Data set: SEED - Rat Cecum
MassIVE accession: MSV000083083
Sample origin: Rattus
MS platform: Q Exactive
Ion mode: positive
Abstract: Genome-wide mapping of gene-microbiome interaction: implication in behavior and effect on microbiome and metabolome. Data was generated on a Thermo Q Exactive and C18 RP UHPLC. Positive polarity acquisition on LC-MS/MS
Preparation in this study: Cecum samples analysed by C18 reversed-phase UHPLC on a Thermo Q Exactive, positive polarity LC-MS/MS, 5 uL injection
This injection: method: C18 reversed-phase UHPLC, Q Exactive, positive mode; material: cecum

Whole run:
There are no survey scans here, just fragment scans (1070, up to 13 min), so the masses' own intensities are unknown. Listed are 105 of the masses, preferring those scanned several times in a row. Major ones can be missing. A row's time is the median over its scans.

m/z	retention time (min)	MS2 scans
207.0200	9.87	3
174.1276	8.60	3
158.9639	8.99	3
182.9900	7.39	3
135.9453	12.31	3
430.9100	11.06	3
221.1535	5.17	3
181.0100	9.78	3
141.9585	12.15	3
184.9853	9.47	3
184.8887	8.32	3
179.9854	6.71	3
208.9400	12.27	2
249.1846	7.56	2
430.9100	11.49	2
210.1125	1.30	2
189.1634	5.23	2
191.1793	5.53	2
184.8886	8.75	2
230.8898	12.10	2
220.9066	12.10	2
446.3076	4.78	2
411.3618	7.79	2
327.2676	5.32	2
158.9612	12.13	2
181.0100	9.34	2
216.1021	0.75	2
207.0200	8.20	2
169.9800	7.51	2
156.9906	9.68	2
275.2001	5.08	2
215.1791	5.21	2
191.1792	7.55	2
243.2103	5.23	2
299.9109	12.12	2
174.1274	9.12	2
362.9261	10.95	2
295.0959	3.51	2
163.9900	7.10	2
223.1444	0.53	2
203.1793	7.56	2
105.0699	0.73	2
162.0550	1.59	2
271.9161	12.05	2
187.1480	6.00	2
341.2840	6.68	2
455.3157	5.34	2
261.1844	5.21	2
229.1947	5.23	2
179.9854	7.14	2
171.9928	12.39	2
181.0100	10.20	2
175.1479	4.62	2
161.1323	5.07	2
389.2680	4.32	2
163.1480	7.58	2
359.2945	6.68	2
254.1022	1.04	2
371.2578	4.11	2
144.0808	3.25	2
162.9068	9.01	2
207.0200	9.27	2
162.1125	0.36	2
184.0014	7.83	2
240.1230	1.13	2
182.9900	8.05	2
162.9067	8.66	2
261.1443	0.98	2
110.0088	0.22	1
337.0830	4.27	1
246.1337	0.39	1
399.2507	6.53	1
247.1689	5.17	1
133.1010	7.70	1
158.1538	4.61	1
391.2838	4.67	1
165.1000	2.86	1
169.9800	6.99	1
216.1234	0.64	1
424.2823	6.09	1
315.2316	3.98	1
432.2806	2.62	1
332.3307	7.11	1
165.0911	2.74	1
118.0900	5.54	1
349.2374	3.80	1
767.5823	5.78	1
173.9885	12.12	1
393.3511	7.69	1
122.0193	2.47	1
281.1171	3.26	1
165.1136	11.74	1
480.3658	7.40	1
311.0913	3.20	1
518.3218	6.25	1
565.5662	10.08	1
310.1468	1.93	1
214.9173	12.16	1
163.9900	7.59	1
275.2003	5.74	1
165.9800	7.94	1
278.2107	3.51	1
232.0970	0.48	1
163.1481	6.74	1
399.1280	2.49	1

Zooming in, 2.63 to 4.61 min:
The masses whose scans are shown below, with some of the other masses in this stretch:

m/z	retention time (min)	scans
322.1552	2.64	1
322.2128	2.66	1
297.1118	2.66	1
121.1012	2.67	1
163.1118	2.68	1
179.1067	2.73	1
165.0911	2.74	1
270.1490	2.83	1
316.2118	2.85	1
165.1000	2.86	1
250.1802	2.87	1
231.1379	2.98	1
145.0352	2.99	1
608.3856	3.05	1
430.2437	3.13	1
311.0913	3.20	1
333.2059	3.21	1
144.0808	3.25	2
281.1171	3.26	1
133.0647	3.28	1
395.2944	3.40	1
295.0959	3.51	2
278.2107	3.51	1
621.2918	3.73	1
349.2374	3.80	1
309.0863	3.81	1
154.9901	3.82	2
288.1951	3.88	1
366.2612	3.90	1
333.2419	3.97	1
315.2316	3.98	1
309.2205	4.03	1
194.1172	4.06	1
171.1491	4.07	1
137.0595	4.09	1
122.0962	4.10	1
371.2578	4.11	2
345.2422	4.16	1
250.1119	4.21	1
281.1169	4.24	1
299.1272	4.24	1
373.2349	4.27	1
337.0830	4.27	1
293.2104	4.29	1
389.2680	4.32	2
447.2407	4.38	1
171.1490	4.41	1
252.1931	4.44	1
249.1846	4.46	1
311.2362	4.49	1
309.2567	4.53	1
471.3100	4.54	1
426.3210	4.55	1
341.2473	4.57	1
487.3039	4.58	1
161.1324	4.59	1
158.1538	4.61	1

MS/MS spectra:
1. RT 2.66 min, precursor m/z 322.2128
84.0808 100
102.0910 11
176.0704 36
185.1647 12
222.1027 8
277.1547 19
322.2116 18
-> Level 4: C17H27N3O3 | [M+H]+.
Fragment ions:
  m/z 84.0808 C5H10N+
  m/z 102.0910 C5H12NO+
  m/z 176.0704 C10H10NO2+ (loss of C7H18N2O)
  m/z 185.1647 C10H21N2O+ (loss of C7H7NO2)
  m/z 277.1547 C15H21N2O3+ (loss of C2H7N)
  m/z 322.2116 C17H28N3O3+ precursor

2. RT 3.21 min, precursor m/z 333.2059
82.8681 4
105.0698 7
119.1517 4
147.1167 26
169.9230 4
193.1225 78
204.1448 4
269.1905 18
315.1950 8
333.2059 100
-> Ion formula C20H29O4+; adduct and structure open.
Fragment ions:
  m/z 105.0698 C8H9+
  m/z 147.1167 C11H15+ (loss of C9H14O4)
  m/z 193.1225 C12H17O2+ (loss of C8H12O2)
  m/z 269.1905 C19H25O+ (loss of CH2O2 + H2O)
  m/z 315.1950 C20H27O3+ (loss of H2O)
  m/z 333.2059 C20H29O4+ precursor

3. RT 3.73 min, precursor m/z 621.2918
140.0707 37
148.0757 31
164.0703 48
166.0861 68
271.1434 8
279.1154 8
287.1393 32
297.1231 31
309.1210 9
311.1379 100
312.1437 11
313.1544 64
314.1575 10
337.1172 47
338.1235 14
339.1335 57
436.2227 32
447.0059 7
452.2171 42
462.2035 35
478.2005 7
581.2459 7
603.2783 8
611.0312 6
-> Likely formula C33H40N4O8 ([M+H]+, ion C33H41N4O8+). Class: Tetrapyrroles and derivatives.
Fragment ions:
  m/z 140.0707 C7H10NO2+
  m/z 148.0757 C9H10NO+
  m/z 164.0703 C9H10NO2+
  m/z 166.0861 C9H12NO2+
  m/z 271.1434 C16H19N2O2+
  m/z 287.1393 C16H19N2O3+
  m/z 297.1231 C17H17N2O3+
  m/z 311.1379 C18H19N2O3+
  m/z 313.1544 C18H21N2O3+
  m/z 337.1172 C19H17N2O4+
  m/z 339.1335 C19H19N2O4+
  m/z 436.2227 C25H30N3O4+ (loss of C8H11NO4)
  m/z 452.2171 C25H30N3O5+ (loss of C8H11NO3)
  m/z 478.2005 C31H28NO4+

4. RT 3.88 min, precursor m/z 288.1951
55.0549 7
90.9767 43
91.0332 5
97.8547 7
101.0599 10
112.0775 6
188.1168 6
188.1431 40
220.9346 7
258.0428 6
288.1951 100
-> Tentative composition C18H26NO2+. A better scan would help confirm this.

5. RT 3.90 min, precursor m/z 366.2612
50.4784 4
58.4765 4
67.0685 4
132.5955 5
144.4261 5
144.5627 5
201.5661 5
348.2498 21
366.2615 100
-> Tentative composition C19H37NNaO4+. A better scan would help confirm this.

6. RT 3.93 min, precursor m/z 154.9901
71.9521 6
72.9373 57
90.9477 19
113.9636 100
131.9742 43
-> Likely inorganic or metal-containing ion.

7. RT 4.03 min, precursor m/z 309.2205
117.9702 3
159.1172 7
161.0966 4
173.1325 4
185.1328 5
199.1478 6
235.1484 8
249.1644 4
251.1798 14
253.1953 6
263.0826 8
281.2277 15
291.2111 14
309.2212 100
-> Tentative composition C22H29O+.
Fragment ions:
  m/z 159.1172 C12H15+ (loss of C10H14O)
  m/z 161.0966 C11H13O+ (loss of C11H16)
  m/z 173.1325 C13H17+ (loss of C9H12O)
  m/z 185.1328 C14H17+ (loss of C8H12O)
  m/z 199.1478 C15H19+ (loss of C7H10O)
  m/z 235.1484 C18H19+ (loss of C4H10O)
  m/z 249.1644 C19H21+ (loss of C3H8O)
  m/z 251.1798 C19H23+ (loss of C3H6O)
  m/z 253.1953 C19H25+ (loss of C3H4O)
  m/z 291.2111 C22H27+ (loss of H2O)
  m/z 309.2212 C22H29O+ precursor

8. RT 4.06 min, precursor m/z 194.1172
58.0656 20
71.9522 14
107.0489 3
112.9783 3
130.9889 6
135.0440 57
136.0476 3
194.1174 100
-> Likely formula C11H16NO2 ([M]+, ion C11H16NO2+).
Fragment ions:
  m/z 58.0656 C3H8N+ (loss of C8H8O2)
  m/z 107.0489 C7H7O+ (loss of C4H9NO)
  m/z 135.0440 C8H7O2+ (loss of C3H9N)
  m/z 194.1174 C11H16NO2+ precursor
Candidates for C11H16NO2 [M]+, with the chance of each:
  0.48 (4-carboxyphenyl)methyl-trimethylazanium, C[N+](C)(C)Cc1ccc(C(=O)O)cc1
  0.03 (3-carboxyphenyl)methyl-trimethylazanium, C[N+](C)(C)Cc1cccc(C(=O)O)c1
  0.49 other

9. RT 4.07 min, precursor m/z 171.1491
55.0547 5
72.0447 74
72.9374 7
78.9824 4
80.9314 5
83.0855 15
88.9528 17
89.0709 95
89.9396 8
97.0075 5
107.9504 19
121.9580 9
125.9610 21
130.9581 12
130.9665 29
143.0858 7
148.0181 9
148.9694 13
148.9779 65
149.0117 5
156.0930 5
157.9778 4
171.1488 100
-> Likely formula C9H18N2O ([M+H]+, ion C9H19N2O+).
Fragment ions:
  m/z 55.0547 C4H7+ (loss of C5H12N2O)
  m/z 72.0447 C3H6NO+ (loss of C6H13N)
  m/z 83.0855 C6H11+ (loss of C3H8N2O)
  m/z 89.0709 C3H9N2O+ (loss of C6H10)
  m/z 171.1488 C9H19N2O+ precursor
Candidates for C9H18N2O [M+H]+, with the chance of each:
  0.50 3-Cyclohexyl-1,1-dimethylurea, CN(C)C(=O)NC1CCCCC1
  0.50 other

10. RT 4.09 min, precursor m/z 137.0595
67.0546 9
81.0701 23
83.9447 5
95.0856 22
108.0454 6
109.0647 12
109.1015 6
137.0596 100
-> Ion formula C8H9O2+; adduct and structure open.
Fragment ions:
  m/z 67.0546 C5H7+ (loss of C3H2O2)
  m/z 81.0701 C6H9+ (loss of C2O2)
  m/z 109.0647 C7H9O+ (loss of CO)
  m/z 137.0596 C8H9O2+ precursor
Candidates for C8H8O2 [M+H]+, with the chance of each:
  0.13 Phenylacetic acid, O=C(O)Cc1ccccc1
  0.03 4-oxatricyclo[4.2.1.03,7]non-1(8)-en-5-one, O=C1OC2CC3=CC2C1C3
  0.84 other

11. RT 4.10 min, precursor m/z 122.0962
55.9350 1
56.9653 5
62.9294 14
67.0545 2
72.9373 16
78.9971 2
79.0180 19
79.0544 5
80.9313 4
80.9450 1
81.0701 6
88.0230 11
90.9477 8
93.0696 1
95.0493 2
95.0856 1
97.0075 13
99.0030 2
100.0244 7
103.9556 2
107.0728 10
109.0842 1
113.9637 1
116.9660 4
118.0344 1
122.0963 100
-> Ion formula C8H12N+; adduct and structure open. A better scan would help confirm this.

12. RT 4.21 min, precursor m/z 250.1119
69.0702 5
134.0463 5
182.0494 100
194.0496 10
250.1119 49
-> Tentatively N-(3-methylbut-2-enyl)-2-methylsulfanyl-7H-purin-6-amine, CSc1nc(NCC=C(C)C)c2[nH]cnc2n1 (C11H15N5S, [M+H]+).
Fragment ions:
  m/z 69.0702 C5H9+ (loss of C6H7N5S)
  m/z 134.0463 C5H4N5+ (loss of C6H12S)
  m/z 182.0494 C6H8N5S+ (loss of C5H8)
  m/z 194.0496 C7H8N5S+ (loss of C4H8)
  m/z 250.1119 C11H16N5S+ precursor
Candidates for C11H15N5S [M+H]+, with the chance of each:
  0.62 N-(3-methylbut-2-enyl)-2-methylsulfanyl-7H-purin-6-amine, CSc1nc(NCC=C(C)C)c2[nH]cnc2n1
  0.38 other

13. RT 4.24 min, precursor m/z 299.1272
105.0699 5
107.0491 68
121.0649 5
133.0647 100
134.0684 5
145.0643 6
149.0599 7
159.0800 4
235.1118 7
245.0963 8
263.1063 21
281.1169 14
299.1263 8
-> Neutral formula C18H18O4 ([M+H]+); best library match Enterolactone, SMILES c1cc(O)cc(CC2C(=O)OCC2Cc2cccc(O)c2)c1.
Fragment ions:
  m/z 105.0699 C8H9+ (loss of C10H10O4)
  m/z 107.0491 C7H7O+ (*Cc1cccc(O)c1)
  m/z 121.0649 C8H9O+ (loss of C10H10O3)
  m/z 133.0647 C9H9O+ (loss of C9H10O3)
  m/z 145.0643 C10H9O+ (loss of C8H10O3)
  m/z 149.0599 C9H9O2+ (loss of C9H10O2)
  m/z 159.0800 C11H11O+ (loss of C7H8O3)
  m/z 235.1118 C17H15O+ (loss of CH2O2 + H2O)
  m/z 245.0963 C18H13O+ (loss of 3 H2O)
  m/z 263.1063 C18H15O2+ (loss of 2 H2O)
  m/z 281.1169 C18H17O3+ (loss of H2O)
  m/z 299.1263 C18H19O4+ precursor

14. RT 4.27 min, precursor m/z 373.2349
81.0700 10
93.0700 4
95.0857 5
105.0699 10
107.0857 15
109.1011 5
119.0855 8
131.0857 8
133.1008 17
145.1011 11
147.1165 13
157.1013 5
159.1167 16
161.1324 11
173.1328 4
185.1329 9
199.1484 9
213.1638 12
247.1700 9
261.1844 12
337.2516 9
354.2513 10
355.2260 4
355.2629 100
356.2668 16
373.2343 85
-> Tentative composition C21H34NaO4+.

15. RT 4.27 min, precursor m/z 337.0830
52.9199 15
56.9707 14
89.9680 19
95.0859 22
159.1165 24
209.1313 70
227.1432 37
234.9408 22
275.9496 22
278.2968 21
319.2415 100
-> Comes out with scan 13, and together they fit one molecule, C18H18O4, as [M+H]+ there and [M+K]+ here. That would make the ion C18H18KO4+.

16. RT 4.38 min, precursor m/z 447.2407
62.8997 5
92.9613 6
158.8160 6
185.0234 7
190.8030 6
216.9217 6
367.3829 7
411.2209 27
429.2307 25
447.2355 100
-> Ranked ion formulas (unconfirmed): C25H36ClN2O3+, score 0.28. Mass differences fit H2O to 429.2307, 2 H2O to 411.2209.

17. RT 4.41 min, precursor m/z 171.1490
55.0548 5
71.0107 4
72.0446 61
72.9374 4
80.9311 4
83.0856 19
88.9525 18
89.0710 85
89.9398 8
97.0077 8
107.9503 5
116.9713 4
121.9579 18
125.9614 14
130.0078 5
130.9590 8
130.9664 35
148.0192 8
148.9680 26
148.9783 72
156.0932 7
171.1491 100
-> Likely formula C9H18N2O ([M+H]+, ion C9H19N2O+).

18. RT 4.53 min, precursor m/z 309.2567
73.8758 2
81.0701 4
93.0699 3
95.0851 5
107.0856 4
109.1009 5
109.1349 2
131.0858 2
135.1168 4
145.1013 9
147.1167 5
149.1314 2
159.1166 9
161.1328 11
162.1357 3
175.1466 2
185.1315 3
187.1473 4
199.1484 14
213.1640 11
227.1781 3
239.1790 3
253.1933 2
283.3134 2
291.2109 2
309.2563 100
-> Tentative composition C23H33+. This ion alone may not settle the call.
Fragment ions:
  m/z 81.0701 C6H9+
  m/z 93.0699 C7H9+
  m/z 95.0851 C7H11+
  m/z 107.0856 C8H11+
  m/z 109.1009 C8H13+
  m/z 131.0858 C10H11+ (loss of C13H22)
  m/z 135.1168 C10H15+ (loss of C13H18)
  m/z 145.1013 C11H13+ (loss of C12H20)
  m/z 147.1167 C11H15+ (loss of C12H18)
  m/z 159.1166 C12H15+ (loss of C11H18)
  m/z 161.1328 C12H17+ (loss of C11H16)
  m/z 185.1315 C14H17+ (loss of C9H16)
  m/z 187.1473 C14H19+ (loss of C9H14)
  m/z 199.1484 C15H19+ (loss of C8H14)
  m/z 213.1640 C16H21+ (loss of C7H12)
  m/z 239.1790 C18H23+ (loss of C5H10)
  m/z 309.2563 C23H33+ precursor

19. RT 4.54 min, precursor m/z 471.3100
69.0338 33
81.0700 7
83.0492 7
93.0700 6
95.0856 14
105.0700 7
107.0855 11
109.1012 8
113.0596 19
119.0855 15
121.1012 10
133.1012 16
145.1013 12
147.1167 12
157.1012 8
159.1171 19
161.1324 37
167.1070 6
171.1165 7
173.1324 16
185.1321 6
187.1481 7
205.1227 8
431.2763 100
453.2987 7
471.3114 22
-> Tentative composition C29H43O5+.
Fragment ions:
  m/z 69.0338 C4H5O+
  m/z 81.0700 C6H9+
  m/z 83.0492 C5H7O+
  m/z 93.0700 C7H9+
  m/z 95.0856 C7H11+
  m/z 105.0700 C8H9+
  m/z 107.0855 C8H11+
  m/z 109.1012 C8H13+
  m/z 113.0596 C6H9O2+
  m/z 119.0855 C9H11+
  m/z 121.1012 C9H13+
  m/z 133.1012 C10H13+
  m/z 145.1013 C11H13+
  m/z 147.1167 C11H15+
  m/z 157.1012 C12H13+
  m/z 159.1171 C12H15+
  m/z 161.1324 C12H17+
  m/z 167.1070 C10H15O2+
  m/z 171.1165 C13H15+
  m/z 173.1324 C13H17+
  m/z 185.1321 C14H17+
  m/z 187.1481 C14H19+
  m/z 205.1227 C13H17O2+
  m/z 453.2987 C29H41O4+ (loss of H2O)
  m/z 471.3114 C29H43O5+ precursor

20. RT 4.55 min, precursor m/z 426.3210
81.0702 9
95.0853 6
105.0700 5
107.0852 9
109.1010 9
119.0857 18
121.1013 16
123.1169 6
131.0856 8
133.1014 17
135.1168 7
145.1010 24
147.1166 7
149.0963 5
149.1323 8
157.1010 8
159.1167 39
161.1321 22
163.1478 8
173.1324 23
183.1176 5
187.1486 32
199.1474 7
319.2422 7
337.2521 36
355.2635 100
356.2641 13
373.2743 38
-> Likely Muricholic acid, CC(CCC(=O)O)C1CCC2C3C(O)C(O)C4CC(O)CCC4(C)C3CCC12C (C24H40O5, [M+NH4]+). Class: Steroids and steroid derivatives.
Fragment ions:
  m/z 81.0702 C6H9+
  m/z 95.0853 C7H11+
  m/z 105.0700 C8H9+
  m/z 107.0852 C8H11+
  m/z 109.1010 C8H13+
  m/z 119.0857 C9H11+
  m/z 121.1013 C9H13+
  m/z 123.1169 C9H15+
  m/z 131.0856 C10H11+
  m/z 133.1014 C10H13+
  m/z 135.1168 C10H15+
  m/z 145.1010 C11H13+
  m/z 147.1166 C11H15+
  m/z 149.0963 C10H13O+
  m/z 149.1323 C11H17+
  m/z 157.1010 C12H13+
  m/z 159.1167 C12H15+
  m/z 161.1321 C12H17+
  m/z 163.1478 C12H19+
  m/z 173.1324 C13H17+
  m/z 183.1176 C14H15+
  m/z 187.1486 C14H19+
  m/z 199.1474 C15H19+
  m/z 337.2521 C24H33O+
  m/z 355.2635 C24H35O2+
  m/z 373.2743 C24H37O3+ (loss of 2 H2O + NH3)
Candidates for C24H40O5 [M+NH4]+, with the chance of each:
  0.71 Muricholic acid, CC(CCC(=O)O)C1CCC2C3C(O)C(O)C4CC(O)CCC4(C)C3CCC12C
  0.05 CC(CCC(=O)O)C1CCC2C3C(O)CC4CC(O)CCC4(C)C3C(O)CC12C
  0.24 other

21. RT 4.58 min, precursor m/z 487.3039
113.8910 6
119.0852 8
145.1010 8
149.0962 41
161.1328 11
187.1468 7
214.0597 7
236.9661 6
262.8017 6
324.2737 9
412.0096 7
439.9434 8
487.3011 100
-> By mass alone: 161.1328 C12H17+, 149.0962 C10H13O+, 145.1010 C11H13+, 119.0852 C9H11+.

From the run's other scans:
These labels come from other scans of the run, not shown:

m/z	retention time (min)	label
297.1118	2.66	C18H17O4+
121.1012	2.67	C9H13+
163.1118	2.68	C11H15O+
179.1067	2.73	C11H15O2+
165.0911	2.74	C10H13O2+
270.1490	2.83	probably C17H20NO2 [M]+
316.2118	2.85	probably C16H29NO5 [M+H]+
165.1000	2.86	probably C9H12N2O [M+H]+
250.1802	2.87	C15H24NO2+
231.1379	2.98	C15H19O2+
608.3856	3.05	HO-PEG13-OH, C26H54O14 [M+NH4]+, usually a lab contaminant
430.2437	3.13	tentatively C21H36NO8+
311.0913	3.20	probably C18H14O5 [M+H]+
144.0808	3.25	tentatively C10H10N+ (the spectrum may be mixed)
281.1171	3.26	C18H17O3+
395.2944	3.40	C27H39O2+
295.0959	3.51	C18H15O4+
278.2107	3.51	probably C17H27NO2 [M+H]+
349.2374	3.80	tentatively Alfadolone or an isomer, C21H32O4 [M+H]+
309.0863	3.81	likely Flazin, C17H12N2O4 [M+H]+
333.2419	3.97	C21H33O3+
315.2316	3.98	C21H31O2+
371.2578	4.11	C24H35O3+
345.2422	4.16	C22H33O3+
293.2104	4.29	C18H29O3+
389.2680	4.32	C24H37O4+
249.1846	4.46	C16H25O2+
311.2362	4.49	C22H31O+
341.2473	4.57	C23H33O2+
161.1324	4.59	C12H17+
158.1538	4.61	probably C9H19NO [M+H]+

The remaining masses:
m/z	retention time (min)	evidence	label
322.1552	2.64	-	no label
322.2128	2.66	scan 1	probably C17H27N3O3 [M+H]+
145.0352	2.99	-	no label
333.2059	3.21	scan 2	C20H29O4+
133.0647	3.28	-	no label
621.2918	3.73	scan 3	probably C33H40N4O8 [M+H]+
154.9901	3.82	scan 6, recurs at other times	probably an inorganic or metal-containing ion (perhaps background, or a peak's tail)
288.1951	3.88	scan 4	tentatively C18H26NO2+
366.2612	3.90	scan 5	tentatively C19H37NNaO4+
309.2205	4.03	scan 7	tentatively C22H29O+
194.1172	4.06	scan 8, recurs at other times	probably C11H16NO2 [M]+ (perhaps background, or a peak's tail)
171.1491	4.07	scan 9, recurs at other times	probably C9H18N2O [M+H]+ (perhaps background, or a peak's tail)
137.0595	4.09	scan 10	C8H9O2+
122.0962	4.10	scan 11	probably C8H12N+
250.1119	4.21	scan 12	tentatively N-(3-methylbut-2-enyl)-2-methylsulfanyl-7H-purin-6-amine, C11H15N5S [M+H]+
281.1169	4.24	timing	probably [M+H-H2O]+ of the molecule that gives 299.1272 (putatively Enterolactone)
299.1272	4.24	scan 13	putatively Enterolactone, C18H18O4 [M+H]+
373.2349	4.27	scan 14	tentatively C21H34NaO4+
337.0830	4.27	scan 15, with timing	probably [M+K]+ of the molecule that gives 299.1272 (putatively Enterolactone)
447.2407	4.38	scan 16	no label
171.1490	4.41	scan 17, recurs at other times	probably C9H18N2O [M+H]+ (perhaps background, or a peak's tail)
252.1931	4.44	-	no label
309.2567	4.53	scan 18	tentatively C23H33+
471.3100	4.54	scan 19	tentatively C29H43O5+
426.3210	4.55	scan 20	likely Muricholic acid, C24H40O5 [M+NH4]+
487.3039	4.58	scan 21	no label

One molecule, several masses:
- At 4.24 min, 3 masses probably come from one molecule, putatively Enterolactone (C18H18O4): 299.1272 [M+H]+, 337.0830 [M+K]+ and 281.1169 [M+H-H2O]+.